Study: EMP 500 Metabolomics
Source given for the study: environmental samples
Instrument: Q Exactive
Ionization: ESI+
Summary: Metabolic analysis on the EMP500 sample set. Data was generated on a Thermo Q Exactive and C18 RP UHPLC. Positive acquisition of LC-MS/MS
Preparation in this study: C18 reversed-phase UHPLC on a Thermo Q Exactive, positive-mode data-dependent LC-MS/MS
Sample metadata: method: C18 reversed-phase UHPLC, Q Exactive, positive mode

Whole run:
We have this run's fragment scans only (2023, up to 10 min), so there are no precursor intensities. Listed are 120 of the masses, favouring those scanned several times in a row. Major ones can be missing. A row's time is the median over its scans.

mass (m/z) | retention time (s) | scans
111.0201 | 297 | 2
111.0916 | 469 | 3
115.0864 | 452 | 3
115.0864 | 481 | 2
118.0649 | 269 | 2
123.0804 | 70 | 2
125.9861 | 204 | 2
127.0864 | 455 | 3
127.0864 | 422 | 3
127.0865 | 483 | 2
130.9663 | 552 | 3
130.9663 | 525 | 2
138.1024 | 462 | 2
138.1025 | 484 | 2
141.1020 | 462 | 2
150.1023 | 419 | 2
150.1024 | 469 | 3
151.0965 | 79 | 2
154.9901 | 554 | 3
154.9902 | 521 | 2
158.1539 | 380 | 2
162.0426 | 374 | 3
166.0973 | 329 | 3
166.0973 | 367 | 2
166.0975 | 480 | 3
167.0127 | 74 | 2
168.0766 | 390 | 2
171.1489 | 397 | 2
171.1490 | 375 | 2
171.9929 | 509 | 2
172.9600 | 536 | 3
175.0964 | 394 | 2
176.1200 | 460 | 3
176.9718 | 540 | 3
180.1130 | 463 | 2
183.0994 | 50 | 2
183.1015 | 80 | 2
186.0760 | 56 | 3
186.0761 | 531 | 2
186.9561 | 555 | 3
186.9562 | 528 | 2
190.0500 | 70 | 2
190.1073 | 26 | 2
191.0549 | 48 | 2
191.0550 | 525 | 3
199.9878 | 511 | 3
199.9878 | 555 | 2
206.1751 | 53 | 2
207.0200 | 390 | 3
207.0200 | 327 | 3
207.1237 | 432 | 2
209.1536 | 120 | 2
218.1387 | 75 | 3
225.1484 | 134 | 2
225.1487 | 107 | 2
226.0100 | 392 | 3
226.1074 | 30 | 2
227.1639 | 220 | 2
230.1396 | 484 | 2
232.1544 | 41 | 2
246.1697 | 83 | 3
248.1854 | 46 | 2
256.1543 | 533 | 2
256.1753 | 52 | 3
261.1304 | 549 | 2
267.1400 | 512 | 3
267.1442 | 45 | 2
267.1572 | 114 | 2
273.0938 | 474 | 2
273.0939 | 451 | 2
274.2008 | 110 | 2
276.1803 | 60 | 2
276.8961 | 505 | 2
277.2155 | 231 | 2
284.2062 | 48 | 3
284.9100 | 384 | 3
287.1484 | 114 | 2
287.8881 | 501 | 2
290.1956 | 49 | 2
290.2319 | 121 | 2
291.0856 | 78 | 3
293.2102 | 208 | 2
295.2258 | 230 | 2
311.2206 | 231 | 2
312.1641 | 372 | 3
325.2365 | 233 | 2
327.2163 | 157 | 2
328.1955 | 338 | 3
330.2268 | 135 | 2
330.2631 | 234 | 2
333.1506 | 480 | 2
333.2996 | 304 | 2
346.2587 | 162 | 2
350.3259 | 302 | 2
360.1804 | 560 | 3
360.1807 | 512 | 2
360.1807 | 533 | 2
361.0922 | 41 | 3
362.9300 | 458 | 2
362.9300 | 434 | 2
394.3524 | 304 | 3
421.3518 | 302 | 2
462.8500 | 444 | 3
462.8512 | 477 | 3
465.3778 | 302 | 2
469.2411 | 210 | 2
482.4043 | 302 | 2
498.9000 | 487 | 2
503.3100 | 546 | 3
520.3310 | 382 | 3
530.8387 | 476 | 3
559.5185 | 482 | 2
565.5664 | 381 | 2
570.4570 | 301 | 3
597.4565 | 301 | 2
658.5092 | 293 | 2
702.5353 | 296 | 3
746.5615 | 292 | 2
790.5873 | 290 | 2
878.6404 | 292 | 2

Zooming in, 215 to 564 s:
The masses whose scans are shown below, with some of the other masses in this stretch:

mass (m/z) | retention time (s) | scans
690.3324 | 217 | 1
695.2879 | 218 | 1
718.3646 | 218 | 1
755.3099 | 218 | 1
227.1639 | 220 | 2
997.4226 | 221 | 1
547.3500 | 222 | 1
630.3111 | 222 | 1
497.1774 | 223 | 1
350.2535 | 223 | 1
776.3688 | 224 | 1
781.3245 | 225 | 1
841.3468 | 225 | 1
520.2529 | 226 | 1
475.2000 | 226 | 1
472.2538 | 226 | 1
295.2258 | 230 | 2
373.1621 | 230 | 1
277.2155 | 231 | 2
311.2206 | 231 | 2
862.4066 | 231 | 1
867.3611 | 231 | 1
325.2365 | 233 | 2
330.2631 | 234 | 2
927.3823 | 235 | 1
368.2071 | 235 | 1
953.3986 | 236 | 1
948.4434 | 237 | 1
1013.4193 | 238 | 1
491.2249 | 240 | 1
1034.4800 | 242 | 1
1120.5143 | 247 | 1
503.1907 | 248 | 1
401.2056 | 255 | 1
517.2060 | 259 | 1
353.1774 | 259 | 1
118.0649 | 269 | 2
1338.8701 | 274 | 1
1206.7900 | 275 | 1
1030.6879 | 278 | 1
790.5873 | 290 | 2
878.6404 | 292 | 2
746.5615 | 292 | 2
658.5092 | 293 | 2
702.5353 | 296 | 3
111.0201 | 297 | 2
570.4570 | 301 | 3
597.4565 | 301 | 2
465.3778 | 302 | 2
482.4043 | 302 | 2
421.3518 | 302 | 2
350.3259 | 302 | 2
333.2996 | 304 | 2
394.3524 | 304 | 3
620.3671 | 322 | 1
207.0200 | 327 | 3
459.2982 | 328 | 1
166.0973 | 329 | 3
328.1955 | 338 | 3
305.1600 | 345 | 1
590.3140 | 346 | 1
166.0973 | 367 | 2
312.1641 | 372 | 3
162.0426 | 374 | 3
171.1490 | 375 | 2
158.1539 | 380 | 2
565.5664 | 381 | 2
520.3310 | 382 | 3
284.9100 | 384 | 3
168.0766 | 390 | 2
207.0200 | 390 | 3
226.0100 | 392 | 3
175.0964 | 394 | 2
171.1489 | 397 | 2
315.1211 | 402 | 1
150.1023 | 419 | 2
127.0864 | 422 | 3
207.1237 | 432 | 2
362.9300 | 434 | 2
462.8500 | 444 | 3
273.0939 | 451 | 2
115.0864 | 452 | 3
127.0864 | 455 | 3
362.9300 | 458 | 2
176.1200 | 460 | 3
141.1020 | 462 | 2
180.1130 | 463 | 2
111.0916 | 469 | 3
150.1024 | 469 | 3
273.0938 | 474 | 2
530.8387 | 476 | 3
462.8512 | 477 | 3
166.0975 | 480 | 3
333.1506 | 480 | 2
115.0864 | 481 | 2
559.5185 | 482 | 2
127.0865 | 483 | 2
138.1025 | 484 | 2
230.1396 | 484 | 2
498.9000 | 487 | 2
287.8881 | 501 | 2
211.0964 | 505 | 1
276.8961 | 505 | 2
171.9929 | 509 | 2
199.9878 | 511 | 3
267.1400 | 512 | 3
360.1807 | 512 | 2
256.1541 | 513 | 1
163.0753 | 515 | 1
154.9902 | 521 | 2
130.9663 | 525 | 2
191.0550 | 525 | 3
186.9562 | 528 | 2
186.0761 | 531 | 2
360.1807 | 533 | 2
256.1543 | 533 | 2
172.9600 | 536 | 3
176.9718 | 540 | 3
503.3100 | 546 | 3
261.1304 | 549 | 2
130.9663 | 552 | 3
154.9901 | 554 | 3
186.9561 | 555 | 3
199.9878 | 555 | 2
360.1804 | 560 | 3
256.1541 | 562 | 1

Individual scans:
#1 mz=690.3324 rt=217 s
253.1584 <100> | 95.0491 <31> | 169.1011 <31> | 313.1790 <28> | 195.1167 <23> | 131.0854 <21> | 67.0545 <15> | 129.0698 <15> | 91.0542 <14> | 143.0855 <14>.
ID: C32H52NO15+; most likely C32H48O15 as [M+NH4]+. No structure assigned. Estimated probability 0.82.
Peak assignments: 67.0545 = C5H7+; 91.0542 = C7H7+; 95.0491 = C6H7O+; 129.0698 = C10H9+; 131.0854 = C10H11+; 143.0855 = C11H11+; 169.1011 = C13H13+; 195.1167 = C15H15+; 253.1584 = C18H21O+; 313.1790 = C20H25O3+

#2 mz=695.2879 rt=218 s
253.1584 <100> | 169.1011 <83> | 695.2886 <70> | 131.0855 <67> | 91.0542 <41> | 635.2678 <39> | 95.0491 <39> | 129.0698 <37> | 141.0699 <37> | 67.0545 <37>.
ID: Appears at about the same time as scan 1, and together they fit one molecule, C32H48O15, as [M+NH4]+ there and [M+Na]+ here. That would make the ion C32H48NaO15+.
Peak assignments: 67.0545 = C5H7+; 91.0542 = C7H7+; 95.0491 = C6H7O+; 129.0698 = C10H9+; 131.0855 = C10H11+; 141.0699 = C11H9+; 169.1011 = C13H13+; 253.1584 = C18H21O+; 635.2678 = C30H44NaO13+ (loss of C2H4O2); 695.2886 = C32H48NaO15+ precursor

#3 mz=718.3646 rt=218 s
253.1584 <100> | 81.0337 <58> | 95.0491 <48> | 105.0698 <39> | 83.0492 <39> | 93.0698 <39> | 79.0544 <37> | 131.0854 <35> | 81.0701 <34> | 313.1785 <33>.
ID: Tentative formulas, best first: C34H56NO15+, score 0.74. If right, neutral C34H52O15, [M+NH4]+. If C34H56NO15+: fragment formulas: 313.1785 C20H25O3+, 253.1584 C18H21O+, 131.0854 C10H11+, 105.0698 C8H9+, 95.0491 C6H7O+, 93.0698 C7H9+, 83.0492 C5H7O+, 81.0701 C6H9+, 81.0337 C5H5O+, 79.0544 C6H7+.

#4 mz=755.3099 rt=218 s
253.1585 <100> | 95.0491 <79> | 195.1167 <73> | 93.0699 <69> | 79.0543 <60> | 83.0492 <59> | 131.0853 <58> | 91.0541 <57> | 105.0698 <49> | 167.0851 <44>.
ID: Best ion formula, uncertain: C34H52NaO17+. Another ion of the same compound would help confirm this. Estimated probability 0.73.
Peak assignments: 79.0543 = C6H7+; 83.0492 = C5H7O+; 91.0541 = C7H7+; 93.0699 = C7H9+; 95.0491 = C6H7O+; 105.0698 = C8H9+; 131.0853 = C10H11+; 167.0851 = C13H11+; 195.1167 = C15H15+; 253.1585 = C18H21O+

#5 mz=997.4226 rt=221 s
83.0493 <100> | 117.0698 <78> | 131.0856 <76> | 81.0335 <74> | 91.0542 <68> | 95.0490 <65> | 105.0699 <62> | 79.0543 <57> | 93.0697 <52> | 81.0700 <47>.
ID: Fragments with one fitting formula: 131.0856 C10H11+, 117.0698 C9H9+, 105.0699 C8H9+, 95.0490 C6H7O+, 93.0697 C7H9+, 91.0542 C7H7+, 83.0493 C5H7O+, 81.0700 C6H9+, 81.0335 C5H5O+, 79.0543 C6H7+. Often a marker: 91.0542 (benzyl or tropylium); isomers are possible.

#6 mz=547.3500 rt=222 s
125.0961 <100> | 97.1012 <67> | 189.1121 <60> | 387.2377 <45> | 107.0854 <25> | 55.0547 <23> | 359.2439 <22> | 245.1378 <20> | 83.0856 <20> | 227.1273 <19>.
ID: Best ion formula, uncertain: C28H51O10+. Another ion of the same compound would help confirm this. Estimated probability 0.68.
Peak assignments: 55.0547 = C4H7+; 83.0856 = C6H11+; 97.1012 = C7H13+; 107.0854 = C8H11+; 125.0961 = C8H13O+; 189.1121 = C9H17O4+; 227.1273 = C12H19O4+; 245.1378 = C12H21O5+; 359.2439 = C19H35O6+; 387.2377 = C20H35O7+

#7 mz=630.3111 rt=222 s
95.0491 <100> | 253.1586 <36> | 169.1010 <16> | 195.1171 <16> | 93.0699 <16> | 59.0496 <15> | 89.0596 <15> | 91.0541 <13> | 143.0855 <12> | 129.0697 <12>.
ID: Best ion formula, uncertain: C30H48NO13+. Estimated probability 0.59.
Peak assignments: 59.0496 = C3H7O+; 89.0596 = C4H9O2+; 91.0541 = C7H7+; 93.0699 = C7H9+; 95.0491 = C6H7O+; 129.0697 = C10H9+; 143.0855 = C11H11+; 169.1010 = C13H13+; 195.1171 = C15H15+; 253.1586 = C18H21O+

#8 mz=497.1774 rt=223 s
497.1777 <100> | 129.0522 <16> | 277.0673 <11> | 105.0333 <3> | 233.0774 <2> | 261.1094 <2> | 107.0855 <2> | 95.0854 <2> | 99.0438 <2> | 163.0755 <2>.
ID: C25H30NaO9+; most likely C25H30O9 as [M+Na]+. No structure assigned. Estimated probability 0.72.
Peak assignments: 95.0854 = C7H11+; 99.0438 = C5H7O2+; 105.0333 = C7H5O+; 107.0855 = C8H11+; 129.0522 = C4H10NaO3+; 163.0755 = C10H11O2+; 233.0774 = C11H14NaO4+; 261.1094 = C13H18NaO4+; 277.0673 = C12H14NaO6+; 497.1777 = C25H30NaO9+ precursor

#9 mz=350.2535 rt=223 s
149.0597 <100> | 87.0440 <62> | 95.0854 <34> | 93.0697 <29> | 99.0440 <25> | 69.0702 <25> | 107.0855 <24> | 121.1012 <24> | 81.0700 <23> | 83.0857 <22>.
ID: Best ion formula, uncertain: C17H36NO6+. Estimated probability 0.57.
Peak assignments: 69.0702 = C5H9+; 81.0700 = C6H9+; 83.0857 = C6H11+; 87.0440 = C4H7O2+; 93.0697 = C7H9+; 95.0854 = C7H11+; 99.0440 = C5H7O2+; 107.0855 = C8H11+; 121.1012 = C9H13+; 149.0597 = C9H9O2+

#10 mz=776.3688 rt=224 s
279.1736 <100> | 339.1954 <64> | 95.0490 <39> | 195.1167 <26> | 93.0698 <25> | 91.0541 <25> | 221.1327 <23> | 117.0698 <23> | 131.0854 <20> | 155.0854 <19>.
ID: C36H58NO17+; most likely C36H54O17 as [M+NH4]+. No structure assigned. Estimated probability 0.85.
Peak assignments: 91.0541 = C7H7+; 93.0698 = C7H9+; 95.0490 = C6H7O+; 117.0698 = C9H9+; 131.0854 = C10H11+; 155.0854 = C12H11+; 195.1167 = C15H15+; 221.1327 = C17H17+; 279.1736 = C20H23O+; 339.1954 = C22H27O3+

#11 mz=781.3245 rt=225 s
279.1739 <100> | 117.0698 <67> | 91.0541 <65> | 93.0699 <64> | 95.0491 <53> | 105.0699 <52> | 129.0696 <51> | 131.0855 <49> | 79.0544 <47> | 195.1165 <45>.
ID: Comes out with scan 10, and together they fit one molecule, C36H54O17, as [M+NH4]+ there and [M+Na]+ here. So this ion is probably C36H54NaO17+.
Peak assignments: 79.0544 = C6H7+; 91.0541 = C7H7+; 93.0699 = C7H9+; 95.0491 = C6H7O+; 105.0699 = C8H9+; 117.0698 = C9H9+; 129.0696 = C10H9+; 131.0855 = C10H11+; 195.1165 = C15H15+; 279.1739 = C20H23O+

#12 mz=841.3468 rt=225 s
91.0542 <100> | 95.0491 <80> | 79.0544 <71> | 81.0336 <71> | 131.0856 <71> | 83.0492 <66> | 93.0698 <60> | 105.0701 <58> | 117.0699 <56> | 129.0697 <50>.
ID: Fragments with one fitting formula: 131.0856 C10H11+, 129.0697 C10H9+, 117.0699 C9H9+, 105.0701 C8H9+, 95.0491 C6H7O+, 93.0698 C7H9+, 91.0542 C7H7+, 83.0492 C5H7O+, 81.0336 C5H5O+, 79.0544 C6H7+. Often a marker: 91.0542 (benzyl or tropylium); isomers are possible.

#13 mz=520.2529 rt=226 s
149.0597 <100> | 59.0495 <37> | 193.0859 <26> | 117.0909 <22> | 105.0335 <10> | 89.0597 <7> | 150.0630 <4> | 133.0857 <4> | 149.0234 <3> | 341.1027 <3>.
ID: Best ion formula, uncertain: C27H38NO9+. Estimated probability 0.56.
Peak assignments: 59.0495 = C3H7O+; 89.0597 = C4H9O2+; 105.0335 = C7H5O+; 117.0909 = C6H13O2+; 149.0597 = C9H9O2+; 193.0859 = C11H13O3+

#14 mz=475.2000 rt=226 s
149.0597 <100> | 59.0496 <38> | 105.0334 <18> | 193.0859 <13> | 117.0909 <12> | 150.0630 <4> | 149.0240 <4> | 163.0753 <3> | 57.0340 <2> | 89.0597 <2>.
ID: Tentative formulas, best first: C23H31N4O5S+, score 0.09. Fragments with one fitting formula: 117.0909 C6H13O2+, 59.0496 C3H7O+.

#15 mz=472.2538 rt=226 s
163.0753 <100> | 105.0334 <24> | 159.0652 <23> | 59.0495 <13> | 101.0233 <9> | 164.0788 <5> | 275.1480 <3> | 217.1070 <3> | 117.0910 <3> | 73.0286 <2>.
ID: Tentative formulas, best first: C23H38NO9+, score 0.82. If right, neutral C23H34O9, [M+NH4]+. If C23H38NO9+: fragment formulas: 163.0753 C10H11O2+, 159.0652 C7H11O4+, 105.0334 C7H5O+, 101.0233 C4H5O3+, 59.0495 C3H7O+.

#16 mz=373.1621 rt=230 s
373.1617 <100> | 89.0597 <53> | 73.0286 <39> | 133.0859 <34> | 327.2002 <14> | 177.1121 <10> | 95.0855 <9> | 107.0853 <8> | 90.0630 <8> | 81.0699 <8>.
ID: Best ion formula, uncertain: C19H26NaO6+. Estimated probability 0.85.
Peak assignments: 73.0286 = C3H5O2+; 81.0699 = C6H9+; 89.0597 = C4H9O2+; 95.0855 = C7H11+; 107.0853 = C8H11+; 133.0859 = C6H13O3+; 177.1121 = C8H17O4+; 373.1617 = C19H26NaO6+ precursor

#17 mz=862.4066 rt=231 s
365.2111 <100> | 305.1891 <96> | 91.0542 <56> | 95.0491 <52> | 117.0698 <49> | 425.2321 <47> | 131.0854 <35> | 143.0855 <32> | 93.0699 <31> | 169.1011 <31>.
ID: Fragments with one fitting formula: 169.1011 C13H13+, 143.0855 C11H11+, 131.0854 C10H11+, 117.0698 C9H9+, 95.0491 C6H7O+, 93.0699 C7H9+, 91.0542 C7H7+. Often a marker: 91.0542 (benzyl or tropylium); isomers are possible.

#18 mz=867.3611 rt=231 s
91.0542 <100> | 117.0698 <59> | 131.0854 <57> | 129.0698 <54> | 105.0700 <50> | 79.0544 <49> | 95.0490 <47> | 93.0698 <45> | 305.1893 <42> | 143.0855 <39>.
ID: Fragments with one fitting formula: 143.0855 C11H11+, 131.0854 C10H11+, 129.0698 C10H9+, 117.0698 C9H9+, 105.0700 C8H9+, 93.0698 C7H9+, 91.0542 C7H7+, 79.0544 C6H7+. Often a marker: 91.0542 (benzyl or tropylium); isomers are possible.

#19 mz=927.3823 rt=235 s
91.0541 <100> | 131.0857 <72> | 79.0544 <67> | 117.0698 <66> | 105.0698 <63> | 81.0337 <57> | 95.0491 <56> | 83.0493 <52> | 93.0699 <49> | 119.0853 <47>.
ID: Fragments with one fitting formula: 131.0857 C10H11+, 119.0853 C9H11+, 117.0698 C9H9+, 105.0698 C8H9+, 95.0491 C6H7O+, 93.0699 C7H9+, 91.0541 C7H7+, 83.0493 C5H7O+, 81.0337 C5H5O+, 79.0544 C6H7+. Often a marker: 91.0541 (benzyl or tropylium); isomers are possible.

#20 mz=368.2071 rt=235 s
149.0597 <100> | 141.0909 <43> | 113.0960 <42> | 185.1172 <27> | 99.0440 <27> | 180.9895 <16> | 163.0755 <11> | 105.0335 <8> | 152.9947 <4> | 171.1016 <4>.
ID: Tentative formulas, best first: C19H30NO6+, score 0.48. Fragments with one fitting formula: 141.0909 C8H13O2+, 99.0440 C5H7O2+.

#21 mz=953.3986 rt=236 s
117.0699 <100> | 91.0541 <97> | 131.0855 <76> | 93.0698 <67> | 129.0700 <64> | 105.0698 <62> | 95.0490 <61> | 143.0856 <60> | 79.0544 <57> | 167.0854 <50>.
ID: Fragments with one fitting formula: 143.0856 C11H11+, 131.0855 C10H11+, 129.0700 C10H9+, 117.0699 C9H9+, 105.0698 C8H9+, 93.0698 C7H9+, 91.0541 C7H7+, 79.0544 C6H7+. Often a marker: 91.0541 (benzyl or tropylium); isomers are possible.

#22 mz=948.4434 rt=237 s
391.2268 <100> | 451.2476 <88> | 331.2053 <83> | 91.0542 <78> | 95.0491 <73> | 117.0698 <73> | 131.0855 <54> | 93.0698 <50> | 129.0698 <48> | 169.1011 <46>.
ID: Fragments with one fitting formula: 169.1011 C13H13+, 131.0855 C10H11+, 129.0698 C10H9+, 117.0698 C9H9+, 95.0491 C6H7O+, 93.0698 C7H9+, 91.0542 C7H7+. Often a marker: 91.0542 (benzyl or tropylium); isomers are possible.

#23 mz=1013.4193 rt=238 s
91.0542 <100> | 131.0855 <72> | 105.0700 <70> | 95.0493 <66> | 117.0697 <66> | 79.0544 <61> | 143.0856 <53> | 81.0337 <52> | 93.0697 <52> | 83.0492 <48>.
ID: Fragments with one fitting formula: 143.0856 C11H11+, 131.0855 C10H11+, 117.0697 C9H9+, 105.0700 C8H9+, 95.0493 C6H7O+, 93.0697 C7H9+, 91.0542 C7H7+, 83.0492 C5H7O+, 81.0337 C5H5O+, 79.0544 C6H7+. Often a marker: 91.0542 (benzyl or tropylium); isomers are possible.

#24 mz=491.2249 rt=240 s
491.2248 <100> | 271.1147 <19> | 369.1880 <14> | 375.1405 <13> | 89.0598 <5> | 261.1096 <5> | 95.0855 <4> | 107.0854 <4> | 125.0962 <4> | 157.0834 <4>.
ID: C24H36NaO9+; most likely C24H36O9 as [M+Na]+. No structure assigned. Estimated probability 0.89.
Peak assignments: 89.0598 = C4H9O2+; 95.0855 = C7H11+; 107.0854 = C8H11+; 125.0962 = C8H13O+; 157.0834 = C6H14NaO3+; 261.1096 = C13H18NaO4+; 271.1147 = C11H20NaO6+; 369.1880 = C17H30NaO7+; 375.1405 = C18H24NaO7+; 491.2248 = C24H36NaO9+ precursor

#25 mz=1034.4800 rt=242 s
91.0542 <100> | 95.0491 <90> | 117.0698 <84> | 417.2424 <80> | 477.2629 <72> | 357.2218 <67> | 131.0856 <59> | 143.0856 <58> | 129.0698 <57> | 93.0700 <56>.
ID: Fragments with one fitting formula: 143.0856 C11H11+, 131.0856 C10H11+, 129.0698 C10H9+, 117.0698 C9H9+, 95.0491 C6H7O+, 93.0700 C7H9+, 91.0542 C7H7+. Often a marker: 91.0542 (benzyl or tropylium); isomers are possible.

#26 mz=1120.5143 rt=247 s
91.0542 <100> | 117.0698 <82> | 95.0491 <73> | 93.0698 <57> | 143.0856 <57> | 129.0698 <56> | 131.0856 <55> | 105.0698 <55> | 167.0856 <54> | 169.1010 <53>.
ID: Fragments with one fitting formula: 169.1010 C13H13+, 143.0856 C11H11+, 131.0856 C10H11+, 129.0698 C10H9+, 117.0698 C9H9+, 105.0698 C8H9+, 95.0491 C6H7O+, 93.0698 C7H9+, 91.0542 C7H7+. Often a marker: 91.0542 (benzyl or tropylium); isomers are possible.

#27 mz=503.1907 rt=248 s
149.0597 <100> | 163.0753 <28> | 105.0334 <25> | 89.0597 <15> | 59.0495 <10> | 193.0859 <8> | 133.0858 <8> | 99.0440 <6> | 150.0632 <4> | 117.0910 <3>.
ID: Best ion formula, uncertain: C26H31O10+. Estimated probability 0.83. Class: Benzene and substituted derivatives.
Peak assignments: 59.0495 = C3H7O+; 89.0597 = C4H9O2+; 99.0440 = C5H7O2+; 105.0334 = C7H5O+; 133.0858 = C6H13O3+; 149.0597 = C9H9O2+; 163.0753 = C10H11O2+; 193.0859 = C11H13O3+

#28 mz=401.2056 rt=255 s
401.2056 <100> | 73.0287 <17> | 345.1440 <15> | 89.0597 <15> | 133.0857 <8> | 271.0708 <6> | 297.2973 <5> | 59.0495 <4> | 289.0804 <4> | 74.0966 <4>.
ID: Mass differences fit C4H8 to 345.1440. Fragments with one fitting formula: 89.0597 C4H9O2+, 74.0966 C4H12N+, 73.0287 C3H5O2+, 59.0495 C3H7O+. Often a marker: 89.0597 (polyethylene glycol unit); isomers are possible.

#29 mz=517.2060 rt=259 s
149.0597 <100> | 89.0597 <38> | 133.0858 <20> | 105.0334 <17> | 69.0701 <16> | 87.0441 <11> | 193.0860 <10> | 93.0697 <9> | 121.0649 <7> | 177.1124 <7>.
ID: Best ion formula, uncertain: C27H33O10+. Estimated probability 0.64.
Peak assignments: 69.0701 = C5H9+; 87.0441 = C4H7O2+; 89.0597 = C4H9O2+; 93.0697 = C7H9+; 105.0334 = C7H5O+; 121.0649 = C8H9O+; 133.0858 = C6H13O3+; 149.0597 = C9H9O2+; 177.1124 = C8H17O4+; 193.0860 = C11H13O3+
Candidates for C27H32O10 [M+H]+, with the chance of each: O=C(CCCC(=O)OCCOCCOC(=O)c1ccccc1)OCCOCCOC(=O)c1ccccc1 (in silico) (11%); none of these (89%)

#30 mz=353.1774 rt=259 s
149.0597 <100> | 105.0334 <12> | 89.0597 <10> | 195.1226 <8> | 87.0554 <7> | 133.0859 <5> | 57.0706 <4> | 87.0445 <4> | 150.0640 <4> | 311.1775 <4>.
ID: Fragments with one fitting formula: 133.0859 C6H13O3+, 89.0597 C4H9O2+, 87.0554 C3H7N2O+.

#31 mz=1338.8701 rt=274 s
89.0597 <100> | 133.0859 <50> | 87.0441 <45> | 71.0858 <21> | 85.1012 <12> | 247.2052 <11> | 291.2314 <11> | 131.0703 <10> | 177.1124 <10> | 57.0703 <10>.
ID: Fragments with one fitting formula: 133.0859 C6H13O3+, 131.0703 C6H11O3+, 89.0597 C4H9O2+, 87.0441 C4H7O2+, 85.1012 C6H13+, 71.0858 C5H11+, 57.0703 C4H9+. Often a marker: 133.0859 (polyethylene glycol unit), 89.0597 (polyethylene glycol unit); isomers are possible.

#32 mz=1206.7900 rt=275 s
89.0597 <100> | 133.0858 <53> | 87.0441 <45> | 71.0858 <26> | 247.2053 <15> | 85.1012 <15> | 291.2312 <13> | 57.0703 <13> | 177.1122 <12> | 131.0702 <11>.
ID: [M+NH4]+ of C59H112O23, probably CCCCCCCCCc1ccc(OCCOCCOCCOCCOCCOCCOCCOCCOCCOCCOCCOCCOCCOCCOCCOCCOCCOCCOCCOCCOCCOCCO)cc1. Estimated probability 0.70.
Peak assignments: 57.0703 = C4H9+ from *CCCC; 71.0858 = C5H11+ from *CCCCC; 85.1012 = C6H13+ from *CCCCCC; 87.0441 = C4H7O2+; 89.0597 = C4H9O2+ from *CCOCCO; 131.0702 = C6H11O3+; 133.0858 = C6H13O3+ from *CCOCCOCCO; 177.1122 = C8H17O4+ from *CCOCCOCCOCCO; 247.2053 = C17H27O+ from *CCOc1ccc(CCCCCCCCC)cc1; 291.2312 = C19H31O2+ from *CCOCCOc1ccc(CCCCCCCCC)cc1
Candidates for C59H112O23 [M+NH4]+, with the chance of each: CCCCCCCCCc1ccc(OCCOCCOCCOCCOCCOCCOCCOCCOCCOCCOCCOCCOCCOCCOCCOCCOCCOCCOCCOCCOCCOCCO)cc1 (70%); none of these (30%)

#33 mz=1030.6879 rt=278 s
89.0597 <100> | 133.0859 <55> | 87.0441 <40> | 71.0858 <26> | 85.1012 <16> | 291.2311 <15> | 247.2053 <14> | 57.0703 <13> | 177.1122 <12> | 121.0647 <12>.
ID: Fragments with one fitting formula: 133.0859 C6H13O3+, 89.0597 C4H9O2+, 87.0441 C4H7O2+, 85.1012 C6H13+, 71.0858 C5H11+, 57.0703 C4H9+. Often a marker: 133.0859 (polyethylene glycol unit), 89.0597 (polyethylene glycol unit); isomers are possible.

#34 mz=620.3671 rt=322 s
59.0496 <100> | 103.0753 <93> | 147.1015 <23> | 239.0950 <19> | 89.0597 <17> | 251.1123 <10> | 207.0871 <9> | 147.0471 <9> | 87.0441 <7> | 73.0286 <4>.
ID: Best ion formula, uncertain: C30H54NO12+. This scan alone may not settle the call. Estimated probability 0.51.
Peak assignments: 59.0496 = C3H7O+; 87.0441 = C4H7O2+; 89.0597 = C4H9O2+; 103.0753 = C5H11O2+; 147.1015 = C7H15O3+; 207.0871 = C8H15O6+; 239.0950 = C15H13NO2+•; 251.1123 = C10H19O7+

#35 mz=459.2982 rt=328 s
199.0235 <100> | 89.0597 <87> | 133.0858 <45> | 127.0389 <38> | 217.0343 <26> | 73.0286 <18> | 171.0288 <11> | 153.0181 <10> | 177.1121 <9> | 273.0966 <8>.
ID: Fragments with one fitting formula: 133.0858 C6H13O3+, 127.0389 C6H7O3+, 89.0597 C4H9O2+, 73.0286 C3H5O2+. Often a marker: 133.0858 (polyethylene glycol unit), 89.0597 (polyethylene glycol unit); isomers are possible.

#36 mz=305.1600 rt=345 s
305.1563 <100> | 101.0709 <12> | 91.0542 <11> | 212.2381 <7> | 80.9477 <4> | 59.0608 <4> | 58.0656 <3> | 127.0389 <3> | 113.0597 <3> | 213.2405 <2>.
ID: Fragments with one fitting formula: 113.0597 C6H9O2+, 101.0709 C4H9N2O+, 91.0542 C7H7+, 59.0608 C2H7N2+, 58.0656 C3H8N+. Often a marker: 91.0542 (benzyl or tropylium); isomers are possible.

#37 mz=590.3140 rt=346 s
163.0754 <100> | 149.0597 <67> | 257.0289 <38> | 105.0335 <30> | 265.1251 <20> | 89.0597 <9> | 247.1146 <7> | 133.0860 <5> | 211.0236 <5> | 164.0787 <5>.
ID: Tentative formulas, best first: C32H48NO7S+, score 0.60. If right, neutral C32H47NO7S, [M+H]+. If C32H48NO7S+: assigned ions: 265.1251 C15H21O2S+, 247.1146 C15H19OS+, 211.0236 C9H7O6+, 163.0754 C10H11O2+, 149.0597 C9H9O2+, 105.0335 C7H5O+.

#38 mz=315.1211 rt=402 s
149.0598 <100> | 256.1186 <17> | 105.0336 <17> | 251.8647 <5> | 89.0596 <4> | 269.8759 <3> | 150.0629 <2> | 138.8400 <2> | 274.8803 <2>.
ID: [M+H]+ of C18H18O5; probably Diethylene glycol dibenzoate, O=C(OCCOCCOC(=O)c1ccccc1)c1ccccc1 or a near isomer. Estimated probability 0.87.
Peak assignments: 105.0336 = C7H5O+; 149.0598 = C9H9O2+
Candidates for C18H18O5 [M+H]+, with the chance of each: Diethylene glycol dibenzoate, O=C(OCCOCCOC(=O)c1ccccc1)c1ccccc1 (41%); none of these (59%)

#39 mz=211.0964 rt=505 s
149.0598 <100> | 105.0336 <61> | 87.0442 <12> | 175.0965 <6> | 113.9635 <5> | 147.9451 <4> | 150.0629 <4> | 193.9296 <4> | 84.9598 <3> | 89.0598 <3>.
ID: Tentatively 2-(2-Hydroxyethoxy)ethyl benzoate, O=C(OCCOCCO)c1ccccc1 or a related isomer (C11H14O4, [M+H]+). Estimated probability 0.52. Class: Benzene and substituted derivatives.
Peak assignments: 87.0442 = C4H7O2+; 105.0336 = C7H5O+; 149.0598 = C9H9O2+ (loss of C2H6O2)
Candidates for C11H14O4 [M+H]+, with the chance of each: 2-(2-Hydroxyethoxy)ethyl benzoate, O=C(OCCOCCO)c1ccccc1 (47%); none of these (53%)

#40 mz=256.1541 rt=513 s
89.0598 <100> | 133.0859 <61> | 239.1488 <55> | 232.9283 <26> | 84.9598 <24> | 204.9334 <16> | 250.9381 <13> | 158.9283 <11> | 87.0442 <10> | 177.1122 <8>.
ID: Best ion formula, uncertain: C13H22NO4+. The call may need more than this one scan. Estimated probability 0.77.
Peak assignments: 87.0442 = C4H7O2+; 89.0598 = C4H9O2+; 133.0859 = C6H13O3+; 177.1122 = C8H17O4+ (loss of C5H5N)

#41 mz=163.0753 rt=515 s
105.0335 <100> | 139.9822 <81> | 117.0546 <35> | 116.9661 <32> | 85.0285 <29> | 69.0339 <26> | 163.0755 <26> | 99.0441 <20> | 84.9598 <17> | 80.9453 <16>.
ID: Best ion formula, uncertain: C10H11O2+. Estimated probability 0.79.
Peak assignments: 69.0339 = C4H5O+ (loss of C6H6O); 85.0285 = C4H5O2+ (loss of C6H6); 99.0441 = C5H7O2+ (loss of C5H4); 105.0335 = C7H5O+ (loss of C3H6O); 163.0755 = C10H11O2+ precursor
Candidates for C10H10O2 [M+H]+, with the chance of each: Benzoylacetone, CC(=O)CC(=O)c1ccccc1 (16%); Allyl benzoate, C=CCOC(=O)c1ccccc1 (12%); none of these (72%)

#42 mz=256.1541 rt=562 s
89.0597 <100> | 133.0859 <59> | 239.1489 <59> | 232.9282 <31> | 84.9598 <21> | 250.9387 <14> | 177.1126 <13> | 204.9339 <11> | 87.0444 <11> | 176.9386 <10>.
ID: Best ion formula, uncertain: C13H22NO4+. The call may need more than this one scan. Estimated probability 0.76.
Peak assignments: 87.0444 = C4H7O2+; 89.0597 = C4H9O2+; 133.0859 = C6H13O3+; 177.1126 = C8H17O4+ (loss of C5H5N)

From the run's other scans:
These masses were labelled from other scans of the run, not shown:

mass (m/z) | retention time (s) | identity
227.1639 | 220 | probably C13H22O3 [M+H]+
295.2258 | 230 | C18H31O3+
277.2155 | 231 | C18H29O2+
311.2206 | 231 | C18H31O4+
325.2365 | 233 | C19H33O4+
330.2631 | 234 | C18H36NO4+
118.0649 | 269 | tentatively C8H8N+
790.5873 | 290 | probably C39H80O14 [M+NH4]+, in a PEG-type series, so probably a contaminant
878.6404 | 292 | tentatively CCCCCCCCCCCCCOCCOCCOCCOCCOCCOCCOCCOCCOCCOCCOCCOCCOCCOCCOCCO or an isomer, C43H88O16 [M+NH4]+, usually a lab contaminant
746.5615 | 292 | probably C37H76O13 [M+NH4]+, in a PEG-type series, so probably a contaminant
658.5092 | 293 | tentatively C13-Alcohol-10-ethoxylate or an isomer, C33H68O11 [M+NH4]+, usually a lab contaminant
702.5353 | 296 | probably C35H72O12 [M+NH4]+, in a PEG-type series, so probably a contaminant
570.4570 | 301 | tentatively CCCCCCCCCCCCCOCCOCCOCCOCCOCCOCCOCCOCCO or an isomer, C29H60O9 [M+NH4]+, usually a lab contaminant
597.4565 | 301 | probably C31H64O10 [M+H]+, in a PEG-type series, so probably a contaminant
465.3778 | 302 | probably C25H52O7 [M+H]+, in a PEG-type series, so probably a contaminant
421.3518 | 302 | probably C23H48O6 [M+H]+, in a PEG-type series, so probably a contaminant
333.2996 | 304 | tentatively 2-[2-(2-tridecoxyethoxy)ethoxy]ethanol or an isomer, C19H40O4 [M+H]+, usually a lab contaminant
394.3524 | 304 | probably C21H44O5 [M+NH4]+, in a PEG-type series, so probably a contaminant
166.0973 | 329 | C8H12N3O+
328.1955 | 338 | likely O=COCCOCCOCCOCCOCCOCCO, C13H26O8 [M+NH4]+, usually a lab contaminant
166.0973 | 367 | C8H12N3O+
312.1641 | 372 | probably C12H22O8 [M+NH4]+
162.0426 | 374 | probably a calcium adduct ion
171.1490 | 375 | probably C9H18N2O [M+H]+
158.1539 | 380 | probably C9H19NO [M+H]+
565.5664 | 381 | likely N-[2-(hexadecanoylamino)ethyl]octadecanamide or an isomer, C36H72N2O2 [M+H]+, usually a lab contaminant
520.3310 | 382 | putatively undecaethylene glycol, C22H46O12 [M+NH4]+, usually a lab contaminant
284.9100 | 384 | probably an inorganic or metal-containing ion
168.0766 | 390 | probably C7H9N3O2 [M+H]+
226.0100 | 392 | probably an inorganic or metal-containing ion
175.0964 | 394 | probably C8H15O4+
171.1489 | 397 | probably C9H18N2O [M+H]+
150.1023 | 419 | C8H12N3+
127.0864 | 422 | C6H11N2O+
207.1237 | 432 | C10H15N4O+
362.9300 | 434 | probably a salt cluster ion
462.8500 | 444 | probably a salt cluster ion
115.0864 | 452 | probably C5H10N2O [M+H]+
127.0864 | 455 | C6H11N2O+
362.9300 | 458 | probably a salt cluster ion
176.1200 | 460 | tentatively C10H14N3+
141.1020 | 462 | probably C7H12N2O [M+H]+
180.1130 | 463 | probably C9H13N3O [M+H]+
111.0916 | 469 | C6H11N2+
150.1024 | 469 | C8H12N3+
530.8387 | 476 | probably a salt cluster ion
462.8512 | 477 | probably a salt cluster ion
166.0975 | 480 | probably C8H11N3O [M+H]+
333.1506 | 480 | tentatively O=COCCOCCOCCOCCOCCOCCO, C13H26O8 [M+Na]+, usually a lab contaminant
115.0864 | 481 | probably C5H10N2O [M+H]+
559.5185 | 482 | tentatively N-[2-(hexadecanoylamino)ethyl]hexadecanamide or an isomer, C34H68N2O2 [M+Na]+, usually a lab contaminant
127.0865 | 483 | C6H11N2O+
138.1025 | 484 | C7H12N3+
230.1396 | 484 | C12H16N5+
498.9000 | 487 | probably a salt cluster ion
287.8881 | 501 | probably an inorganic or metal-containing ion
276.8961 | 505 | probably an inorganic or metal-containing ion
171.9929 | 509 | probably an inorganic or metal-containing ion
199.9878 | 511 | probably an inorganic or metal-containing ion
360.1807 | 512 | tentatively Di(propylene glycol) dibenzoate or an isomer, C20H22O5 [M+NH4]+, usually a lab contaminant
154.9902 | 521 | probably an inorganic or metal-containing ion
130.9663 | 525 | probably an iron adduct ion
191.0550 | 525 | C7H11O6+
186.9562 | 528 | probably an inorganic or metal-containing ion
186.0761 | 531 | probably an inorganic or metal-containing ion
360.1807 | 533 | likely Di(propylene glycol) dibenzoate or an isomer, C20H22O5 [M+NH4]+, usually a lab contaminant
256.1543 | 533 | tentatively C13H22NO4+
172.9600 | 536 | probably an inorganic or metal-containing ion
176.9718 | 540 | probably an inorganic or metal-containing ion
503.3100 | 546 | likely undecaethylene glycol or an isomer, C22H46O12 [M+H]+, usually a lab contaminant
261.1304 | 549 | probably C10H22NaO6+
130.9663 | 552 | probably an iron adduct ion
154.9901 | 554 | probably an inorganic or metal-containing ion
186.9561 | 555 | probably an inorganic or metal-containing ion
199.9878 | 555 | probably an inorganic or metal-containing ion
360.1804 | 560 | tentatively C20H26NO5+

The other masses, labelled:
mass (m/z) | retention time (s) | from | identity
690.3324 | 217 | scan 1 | probably C32H48O15 [M+NH4]+
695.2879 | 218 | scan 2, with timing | probably [M+Na]+ of the molecule that gives 690.3324 (C32H48O15)
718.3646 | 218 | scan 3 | no label
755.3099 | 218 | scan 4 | tentatively C34H52NaO17+
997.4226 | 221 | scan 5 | no label
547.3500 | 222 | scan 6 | tentatively C28H51O10+
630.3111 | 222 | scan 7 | tentatively C30H48NO13+
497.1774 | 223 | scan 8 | probably C25H30O9 [M+Na]+
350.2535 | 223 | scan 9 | tentatively C17H36NO6+
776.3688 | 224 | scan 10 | probably C36H54O17 [M+NH4]+
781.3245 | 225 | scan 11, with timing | probably [M+Na]+ of the molecule that gives 776.3688 (C36H54O17)
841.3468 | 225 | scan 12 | no label
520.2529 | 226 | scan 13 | tentatively C27H38NO9+
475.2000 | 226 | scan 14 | no label
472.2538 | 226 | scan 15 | no label
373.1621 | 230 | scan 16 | tentatively C19H26NaO6+
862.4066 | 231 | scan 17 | no label
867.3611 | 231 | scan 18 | no label
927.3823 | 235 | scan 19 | no label
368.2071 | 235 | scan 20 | no label
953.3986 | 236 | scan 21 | no label
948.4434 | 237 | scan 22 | no label
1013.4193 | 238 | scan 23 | no label
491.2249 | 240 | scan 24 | probably C24H36O9 [M+Na]+
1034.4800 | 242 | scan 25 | no label
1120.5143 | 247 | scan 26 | no label
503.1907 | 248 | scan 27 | tentatively C26H31O10+
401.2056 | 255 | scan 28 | no label
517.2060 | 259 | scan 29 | tentatively C27H33O10+
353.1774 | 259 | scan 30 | no label
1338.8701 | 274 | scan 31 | no label
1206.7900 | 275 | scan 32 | likely CCCCCCCCCc1ccc(OCCOCCOCCOCCOCCOCCOCCOCCOCCOCCOCCOCCOCCOCCOCCOCCOCCOCCOCCOCCOCCOCCO)cc1, C59H112O23 [M+NH4]+, usually a lab contaminant
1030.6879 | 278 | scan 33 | no label
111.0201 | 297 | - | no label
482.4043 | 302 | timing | probably [M+NH4]+ of the molecule that gives 465.3778 (C25H52O7), in a PEG-type series, so probably a contaminant
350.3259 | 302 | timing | probably [M+NH4]+ of the molecule that gives 333.2996 (tentatively 2-[2-(2-tridecoxyethoxy)ethoxy]ethanol or an isomer), usually a lab contaminant
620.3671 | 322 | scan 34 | tentatively C30H54NO12+
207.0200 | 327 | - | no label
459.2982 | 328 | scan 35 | no label
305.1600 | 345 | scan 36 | no label
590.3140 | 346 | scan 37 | no label
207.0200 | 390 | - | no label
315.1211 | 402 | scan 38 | likely Diethylene glycol dibenzoate or an isomer, C18H18O5 [M+H]+, usually a lab contaminant
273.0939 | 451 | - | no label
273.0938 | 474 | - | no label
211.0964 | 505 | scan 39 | tentatively 2-(2-Hydroxyethoxy)ethyl benzoate or an isomer, C11H14O4 [M+H]+, usually a lab contaminant
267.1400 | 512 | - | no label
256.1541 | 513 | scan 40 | tentatively C13H22NO4+
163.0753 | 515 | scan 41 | tentatively C10H11O2+
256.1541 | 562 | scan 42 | tentatively C13H22NO4+

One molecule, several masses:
- At 217 s, 2 masses probably come from one molecule, C32H48O15: 690.3324 [M+NH4]+ and 695.2879 [M+Na]+.
- At 224 s, 2 masses probably come from one molecule, C36H54O17: 776.3688 [M+NH4]+ and 781.3245 [M+Na]+.
- At 302 s, 2 masses probably come from one molecule, C25H52O7, in a PEG-type series, so probably a contaminant: 465.3778 [M+H]+ and 482.4043 [M+NH4]+.
- At 304 s, 2 masses probably come from one molecule, tentatively 2-[2-(2-tridecoxyethoxy)ethoxy]ethanol or an isomer (C19H40O4), usually a lab contaminant: 333.2996 [M+H]+ and 350.3259 [M+NH4]+.